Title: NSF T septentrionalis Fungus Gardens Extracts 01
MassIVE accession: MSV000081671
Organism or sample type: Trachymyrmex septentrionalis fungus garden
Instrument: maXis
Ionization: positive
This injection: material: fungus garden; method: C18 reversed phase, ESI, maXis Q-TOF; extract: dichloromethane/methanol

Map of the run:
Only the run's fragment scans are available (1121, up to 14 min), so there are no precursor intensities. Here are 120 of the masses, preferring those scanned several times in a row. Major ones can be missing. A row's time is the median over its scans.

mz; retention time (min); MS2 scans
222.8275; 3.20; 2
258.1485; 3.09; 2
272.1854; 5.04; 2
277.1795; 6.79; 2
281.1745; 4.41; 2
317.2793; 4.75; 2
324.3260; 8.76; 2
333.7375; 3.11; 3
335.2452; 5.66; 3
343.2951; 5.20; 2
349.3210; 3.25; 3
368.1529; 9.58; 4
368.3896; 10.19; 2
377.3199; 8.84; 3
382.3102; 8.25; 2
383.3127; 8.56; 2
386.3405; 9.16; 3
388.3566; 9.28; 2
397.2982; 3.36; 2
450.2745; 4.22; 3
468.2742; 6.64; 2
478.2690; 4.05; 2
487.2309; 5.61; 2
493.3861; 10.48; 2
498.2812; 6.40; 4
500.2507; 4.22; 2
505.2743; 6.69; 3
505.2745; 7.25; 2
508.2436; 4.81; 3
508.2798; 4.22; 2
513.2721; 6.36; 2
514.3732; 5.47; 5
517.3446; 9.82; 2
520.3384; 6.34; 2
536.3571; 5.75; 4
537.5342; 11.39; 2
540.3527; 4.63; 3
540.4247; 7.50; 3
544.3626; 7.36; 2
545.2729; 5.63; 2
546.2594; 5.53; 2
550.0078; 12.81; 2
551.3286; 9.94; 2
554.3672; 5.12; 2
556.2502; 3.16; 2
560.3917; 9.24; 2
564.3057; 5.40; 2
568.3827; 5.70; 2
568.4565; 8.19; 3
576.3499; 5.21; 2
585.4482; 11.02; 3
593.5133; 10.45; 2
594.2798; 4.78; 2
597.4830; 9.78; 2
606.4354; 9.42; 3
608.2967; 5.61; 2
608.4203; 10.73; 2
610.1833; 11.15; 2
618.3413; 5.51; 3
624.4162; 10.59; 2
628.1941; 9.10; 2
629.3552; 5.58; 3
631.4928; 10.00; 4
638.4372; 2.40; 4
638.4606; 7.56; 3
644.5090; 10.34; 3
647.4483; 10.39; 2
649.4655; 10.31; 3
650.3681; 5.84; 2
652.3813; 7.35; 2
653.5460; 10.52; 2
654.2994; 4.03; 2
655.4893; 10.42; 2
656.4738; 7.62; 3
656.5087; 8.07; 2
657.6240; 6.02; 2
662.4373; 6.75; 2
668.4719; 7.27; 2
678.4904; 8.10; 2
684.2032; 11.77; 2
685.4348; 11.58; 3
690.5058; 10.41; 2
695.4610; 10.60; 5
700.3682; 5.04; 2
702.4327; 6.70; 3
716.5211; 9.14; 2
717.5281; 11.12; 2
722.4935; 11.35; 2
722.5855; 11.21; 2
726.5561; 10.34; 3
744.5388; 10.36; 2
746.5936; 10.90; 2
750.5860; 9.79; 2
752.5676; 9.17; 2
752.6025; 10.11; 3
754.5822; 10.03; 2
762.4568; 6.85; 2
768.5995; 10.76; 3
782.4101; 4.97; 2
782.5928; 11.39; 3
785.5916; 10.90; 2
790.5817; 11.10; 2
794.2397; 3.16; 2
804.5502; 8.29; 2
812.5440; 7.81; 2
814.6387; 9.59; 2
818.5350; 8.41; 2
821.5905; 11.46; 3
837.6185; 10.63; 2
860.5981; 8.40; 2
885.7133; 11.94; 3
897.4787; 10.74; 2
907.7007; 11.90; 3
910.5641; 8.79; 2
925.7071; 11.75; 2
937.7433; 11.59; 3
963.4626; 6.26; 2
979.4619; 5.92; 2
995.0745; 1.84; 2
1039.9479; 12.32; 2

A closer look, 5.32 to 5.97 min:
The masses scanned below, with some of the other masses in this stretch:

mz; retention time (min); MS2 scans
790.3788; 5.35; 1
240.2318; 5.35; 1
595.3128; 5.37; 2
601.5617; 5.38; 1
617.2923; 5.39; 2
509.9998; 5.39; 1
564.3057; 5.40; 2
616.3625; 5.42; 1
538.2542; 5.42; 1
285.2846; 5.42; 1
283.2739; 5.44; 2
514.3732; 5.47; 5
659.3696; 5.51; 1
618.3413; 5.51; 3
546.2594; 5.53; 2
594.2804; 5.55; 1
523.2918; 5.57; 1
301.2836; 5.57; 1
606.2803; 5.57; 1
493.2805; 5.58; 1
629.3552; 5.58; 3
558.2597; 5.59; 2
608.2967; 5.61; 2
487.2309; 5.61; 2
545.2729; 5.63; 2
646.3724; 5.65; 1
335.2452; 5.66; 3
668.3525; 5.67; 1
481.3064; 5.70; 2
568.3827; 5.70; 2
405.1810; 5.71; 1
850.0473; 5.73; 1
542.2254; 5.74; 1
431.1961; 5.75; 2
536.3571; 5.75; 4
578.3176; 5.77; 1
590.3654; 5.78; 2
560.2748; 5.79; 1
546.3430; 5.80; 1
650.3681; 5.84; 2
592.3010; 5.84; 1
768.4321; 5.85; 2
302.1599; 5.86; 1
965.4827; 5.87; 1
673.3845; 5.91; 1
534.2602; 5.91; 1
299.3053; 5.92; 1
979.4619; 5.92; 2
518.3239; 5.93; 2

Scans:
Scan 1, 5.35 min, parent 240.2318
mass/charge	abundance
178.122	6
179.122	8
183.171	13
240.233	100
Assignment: Ion formula probably C15H30NO+. A better scan would help confirm this.

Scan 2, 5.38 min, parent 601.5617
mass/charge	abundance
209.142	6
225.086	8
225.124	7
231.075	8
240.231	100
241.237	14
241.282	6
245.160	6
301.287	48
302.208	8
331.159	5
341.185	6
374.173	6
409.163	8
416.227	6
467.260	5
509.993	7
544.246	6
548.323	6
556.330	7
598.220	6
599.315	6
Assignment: Ion formula probably C34H73N4O4+. A better scan would help confirm this.
Peak assignments:
  m/z 225.124 C11H17N2O3+
  m/z 240.231 C15H30NO+
  m/z 245.160 C10H21N4O3+
  m/z 301.287 C22H37+
  m/z 302.208 C14H28N3O4+

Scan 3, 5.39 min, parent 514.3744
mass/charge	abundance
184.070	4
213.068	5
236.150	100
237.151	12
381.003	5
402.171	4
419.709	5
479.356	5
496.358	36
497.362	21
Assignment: Ion formula probably C28H52NO7+.
Peak assignments:
  m/z 236.150 C10H22NO5+

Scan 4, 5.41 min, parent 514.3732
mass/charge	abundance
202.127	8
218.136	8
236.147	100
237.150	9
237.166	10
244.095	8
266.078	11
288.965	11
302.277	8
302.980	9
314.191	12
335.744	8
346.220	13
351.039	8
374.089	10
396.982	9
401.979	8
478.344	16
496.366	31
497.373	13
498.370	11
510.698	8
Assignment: Ion formula probably C28H52NO7+. Some main peaks are unassigned, so the spectrum may be mixed.

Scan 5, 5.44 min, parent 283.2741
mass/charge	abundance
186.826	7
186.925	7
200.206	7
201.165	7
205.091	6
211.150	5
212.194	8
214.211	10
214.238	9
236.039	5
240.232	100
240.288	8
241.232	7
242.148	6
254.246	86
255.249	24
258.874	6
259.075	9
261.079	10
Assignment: Composition C17H35N2O+; not identified further. A better scan would help confirm this.

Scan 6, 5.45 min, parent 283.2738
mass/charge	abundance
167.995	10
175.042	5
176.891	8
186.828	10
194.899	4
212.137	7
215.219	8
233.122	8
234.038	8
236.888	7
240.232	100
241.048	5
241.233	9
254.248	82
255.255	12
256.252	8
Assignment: Likely formula C17H34N2O ([M+H]+, ion C17H35N2O+). A better scan would help confirm this.
Peak assignments:
  m/z 240.232 C15H30NO+ loss of C2H5N
  m/z 254.248 C16H32NO+ loss of CH3N
Possible structures for C17H34N2O [M+H]+ (probability):
  1-(1,4-diazepan-1-yl)dodecan-1-one, CCCCCCCCCCCC(=O)N1CCCNCC1, p=0.18
  N-methyl-N-pyrrolidin-3-yldodecanamide, CCCCCCCCCCCC(=O)N(C)C1CCNC1, p=0.04
  something else, p=0.78

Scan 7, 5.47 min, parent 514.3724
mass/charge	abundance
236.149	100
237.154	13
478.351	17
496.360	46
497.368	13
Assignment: Ion formula probably C28H52NO7+. A better scan would help confirm this.
Peak assignments:
  m/z 236.149 C10H22NO5+
  m/z 478.351 C28H48NO5+ loss of 2 H2O
  m/z 496.360 C28H50NO6+ loss of H2O
  m/z 497.368 C28H51NO6+•

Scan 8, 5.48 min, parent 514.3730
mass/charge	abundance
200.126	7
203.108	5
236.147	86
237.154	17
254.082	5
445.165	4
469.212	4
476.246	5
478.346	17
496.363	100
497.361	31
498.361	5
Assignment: Ion formula probably C28H52NO7+. A better scan would help confirm this.

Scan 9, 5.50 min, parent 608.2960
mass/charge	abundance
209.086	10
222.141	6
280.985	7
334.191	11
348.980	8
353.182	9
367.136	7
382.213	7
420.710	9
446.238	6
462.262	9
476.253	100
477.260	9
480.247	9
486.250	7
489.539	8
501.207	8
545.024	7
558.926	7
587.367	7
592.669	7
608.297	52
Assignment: Ion formula probably C33H42N3O8+.
Peak assignments:
  m/z 334.191 C21H24N3O+
  m/z 382.213 C22H28N3O3+
  m/z 462.262 C29H36NO4+ loss of C4H6N2O4
  m/z 476.253 C28H34N3O4+ loss of C5H8O4
  m/z 477.260 C25H37N2O7+ loss of C8H5NO
  m/z 480.247 C27H34N3O5+ loss of C6H8O3

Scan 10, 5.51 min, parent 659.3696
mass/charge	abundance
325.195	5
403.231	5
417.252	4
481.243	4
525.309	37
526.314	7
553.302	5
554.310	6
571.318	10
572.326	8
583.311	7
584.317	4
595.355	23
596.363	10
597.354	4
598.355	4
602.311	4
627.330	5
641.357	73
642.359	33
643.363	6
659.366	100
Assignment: Neutral losses: H2O to 641.357, CH2O2 + H2O to 595.355. No confident formula. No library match.

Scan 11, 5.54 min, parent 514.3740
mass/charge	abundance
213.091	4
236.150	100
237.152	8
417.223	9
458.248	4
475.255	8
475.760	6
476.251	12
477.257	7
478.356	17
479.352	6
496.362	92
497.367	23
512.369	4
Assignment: Ion formula probably C28H52NO7+. A better scan would help confirm this.
Peak assignments:
  m/z 213.091 C14H13O2+
  m/z 236.150 C10H22NO5+
  m/z 496.362 C28H50NO6+ loss of H2O

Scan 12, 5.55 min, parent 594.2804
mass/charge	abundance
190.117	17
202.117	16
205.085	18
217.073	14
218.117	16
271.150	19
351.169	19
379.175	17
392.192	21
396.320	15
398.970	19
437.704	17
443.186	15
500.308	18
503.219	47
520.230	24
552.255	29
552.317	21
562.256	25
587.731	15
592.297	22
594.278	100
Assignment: Neutral losses: CH4O to 562.256, C3H9NO2 to 503.219. No confident formula. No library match.

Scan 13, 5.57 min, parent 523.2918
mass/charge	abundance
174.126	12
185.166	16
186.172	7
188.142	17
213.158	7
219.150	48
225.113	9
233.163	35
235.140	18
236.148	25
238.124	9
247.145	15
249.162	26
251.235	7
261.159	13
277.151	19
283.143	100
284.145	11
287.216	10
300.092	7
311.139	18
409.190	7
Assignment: Ion formula probably C29H39N4O5+.
Peak assignments:
  m/z 235.140 C8H19N4O4+
  m/z 247.145 C14H19N2O2+
  m/z 261.159 C15H21N2O2+
  m/z 277.151 C10H21N4O5+
  m/z 283.143 C17H19N2O2+
  m/z 311.139 C18H19N2O3+
  m/z 409.190 C27H25N2O2+

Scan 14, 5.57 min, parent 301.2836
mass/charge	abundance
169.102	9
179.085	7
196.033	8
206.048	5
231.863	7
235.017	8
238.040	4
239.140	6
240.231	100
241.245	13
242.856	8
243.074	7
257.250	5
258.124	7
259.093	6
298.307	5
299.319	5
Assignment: Ion formula probably C17H37N2O2+. A better scan would help confirm this.
Peak assignments:
  m/z 240.231 C15H30NO+ loss of C2H7NO
Possible structures for C17H36N2O2 [M+H]+ (probability):
  lauramidopropyl dimethylamine oxide, CCCCCCCCCCCC(=O)NCCC[N+](C)(C)[O-], p=0.33
  something else, p=0.67

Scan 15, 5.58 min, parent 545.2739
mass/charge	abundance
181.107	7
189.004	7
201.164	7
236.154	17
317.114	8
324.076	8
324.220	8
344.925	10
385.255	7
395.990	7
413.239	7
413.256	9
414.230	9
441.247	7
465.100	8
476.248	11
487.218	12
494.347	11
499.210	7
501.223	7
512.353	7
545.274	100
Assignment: Ion formula probably C29H38N4NaO5+. This ion alone may not settle the call.
Peak assignments:
  m/z 181.107 C7H17O5+
  m/z 189.004 C7H4NNaO4+•
  m/z 201.164 C15H21+
  m/z 324.220 C21H28N2O+•
  m/z 413.239 C22H34N2NaO4+ loss of C7H4N2O
  m/z 414.230 C27H30N2O2+•
  m/z 487.218 C27H32N2NaO5+ loss of C2H6N2
  m/z 501.223 C27H32N3NaO5+•
  m/z 545.274 C29H38N4NaO5+ precursor

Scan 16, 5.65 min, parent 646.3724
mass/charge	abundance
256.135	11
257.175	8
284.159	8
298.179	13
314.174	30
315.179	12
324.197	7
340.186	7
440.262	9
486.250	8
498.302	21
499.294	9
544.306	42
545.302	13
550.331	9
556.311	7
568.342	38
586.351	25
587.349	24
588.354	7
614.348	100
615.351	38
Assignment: Neutral losses: CH4O to 614.348, C2H4O2 to 586.351. No confident formula. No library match.

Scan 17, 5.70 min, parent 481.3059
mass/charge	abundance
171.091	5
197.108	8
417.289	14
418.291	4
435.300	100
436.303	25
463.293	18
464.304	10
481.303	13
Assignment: Neutral losses: CH2O2 to 435.300, CH2O2 + H2O to 417.289. No confident formula. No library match.

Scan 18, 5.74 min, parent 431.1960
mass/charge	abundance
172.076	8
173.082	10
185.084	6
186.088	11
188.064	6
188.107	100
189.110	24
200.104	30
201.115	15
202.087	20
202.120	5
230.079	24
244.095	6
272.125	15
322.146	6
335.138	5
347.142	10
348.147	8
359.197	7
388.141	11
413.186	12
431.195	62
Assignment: Neutral losses: H2O to 413.186. Formula candidates: C18H31N4O6S+ 0.24. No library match.

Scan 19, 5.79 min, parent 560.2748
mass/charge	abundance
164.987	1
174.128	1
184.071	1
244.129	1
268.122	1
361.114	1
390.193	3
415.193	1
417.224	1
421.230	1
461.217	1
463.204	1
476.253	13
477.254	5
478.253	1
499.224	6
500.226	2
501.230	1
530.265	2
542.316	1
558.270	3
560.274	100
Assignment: Neutral losses: CH2O to 530.265. No confident formula. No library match.

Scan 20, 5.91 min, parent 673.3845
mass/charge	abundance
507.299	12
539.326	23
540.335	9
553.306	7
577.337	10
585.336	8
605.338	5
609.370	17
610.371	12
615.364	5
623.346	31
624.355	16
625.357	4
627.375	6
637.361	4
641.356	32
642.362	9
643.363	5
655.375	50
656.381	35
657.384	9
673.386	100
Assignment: Neutral losses: H2O to 655.375, CH4O to 641.356, CH2O2 + H2O to 609.370. No confident formula. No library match.

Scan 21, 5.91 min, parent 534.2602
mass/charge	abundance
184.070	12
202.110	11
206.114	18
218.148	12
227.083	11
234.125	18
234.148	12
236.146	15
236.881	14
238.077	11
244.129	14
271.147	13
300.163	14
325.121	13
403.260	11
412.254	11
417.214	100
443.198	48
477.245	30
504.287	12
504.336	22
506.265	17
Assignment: Neutral losses: CO to 506.265, C3H9NO2 to 443.198. No confident formula. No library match.

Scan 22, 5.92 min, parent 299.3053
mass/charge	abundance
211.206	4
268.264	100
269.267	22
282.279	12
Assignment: [M+H]+ of C18H38N2O; a weak lead is N-[3-(methylamino)propyl]tetradecanamide, CCCCCCCCCCCCCC(=O)NCCCNC or something close to it.
Peak assignments:
  m/z 211.206 C14H27O+ loss of C4H12N2
  m/z 268.264 C17H34NO+ loss of CH5N
  m/z 282.279 C18H36NO+ loss of NH3

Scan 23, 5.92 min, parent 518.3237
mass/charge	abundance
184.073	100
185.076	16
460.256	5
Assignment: Tentatively the lipid LPC 18:3 (C26H48NO7P, [M+H]+).
Peak assignments:
  m/z 184.073 C5H15NO4P+

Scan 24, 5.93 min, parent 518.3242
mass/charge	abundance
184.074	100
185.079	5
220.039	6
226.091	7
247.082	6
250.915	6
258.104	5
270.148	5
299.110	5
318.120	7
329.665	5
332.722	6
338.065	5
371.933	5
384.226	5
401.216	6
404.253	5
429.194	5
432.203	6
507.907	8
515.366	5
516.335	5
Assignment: Tentatively the lipid LPC 18:3 (C26H48NO7P, [M+H]+).
Peak assignments:
  m/z 184.074 C5H15NO4P+
  m/z 270.148 C17H20NO2+

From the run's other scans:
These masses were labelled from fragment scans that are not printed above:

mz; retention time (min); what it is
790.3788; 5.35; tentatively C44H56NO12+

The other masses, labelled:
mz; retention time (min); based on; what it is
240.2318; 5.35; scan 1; tentatively C15H30NO+
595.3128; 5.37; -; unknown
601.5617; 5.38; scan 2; tentatively C34H73N4O4+
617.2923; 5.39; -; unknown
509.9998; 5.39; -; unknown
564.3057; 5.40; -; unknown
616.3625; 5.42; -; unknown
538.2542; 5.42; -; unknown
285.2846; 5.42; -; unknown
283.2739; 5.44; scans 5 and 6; probably C17H34N2O [M+H]+
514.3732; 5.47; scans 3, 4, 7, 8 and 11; tentatively C28H52NO7+
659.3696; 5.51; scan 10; unknown
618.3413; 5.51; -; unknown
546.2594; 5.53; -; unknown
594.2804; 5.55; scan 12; unknown
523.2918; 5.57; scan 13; tentatively C29H39N4O5+
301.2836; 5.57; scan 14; tentatively C17H37N2O2+
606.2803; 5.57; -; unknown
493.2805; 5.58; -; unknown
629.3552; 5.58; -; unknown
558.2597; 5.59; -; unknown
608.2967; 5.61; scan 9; tentatively C33H42N3O8+
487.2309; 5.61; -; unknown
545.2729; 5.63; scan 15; tentatively C29H38N4NaO5+
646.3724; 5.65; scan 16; unknown
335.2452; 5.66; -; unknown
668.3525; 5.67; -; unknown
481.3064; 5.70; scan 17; unknown
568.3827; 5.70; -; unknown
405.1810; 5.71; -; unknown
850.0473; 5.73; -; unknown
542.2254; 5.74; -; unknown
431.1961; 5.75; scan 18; unknown
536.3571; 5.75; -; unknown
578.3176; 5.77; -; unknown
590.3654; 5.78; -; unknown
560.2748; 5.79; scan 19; unknown
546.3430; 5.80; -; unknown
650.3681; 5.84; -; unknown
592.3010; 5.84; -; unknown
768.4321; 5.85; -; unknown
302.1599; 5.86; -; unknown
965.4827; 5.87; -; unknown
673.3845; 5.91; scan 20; unknown
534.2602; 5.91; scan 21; unknown
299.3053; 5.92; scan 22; tentatively N-[3-(methylamino)propyl]tetradecanamide or an isomer, C18H38N2O [M+H]+, usually a lab contaminant
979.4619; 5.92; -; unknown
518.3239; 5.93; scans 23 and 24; tentatively LPC 18:3, C26H48NO7P [M+H]+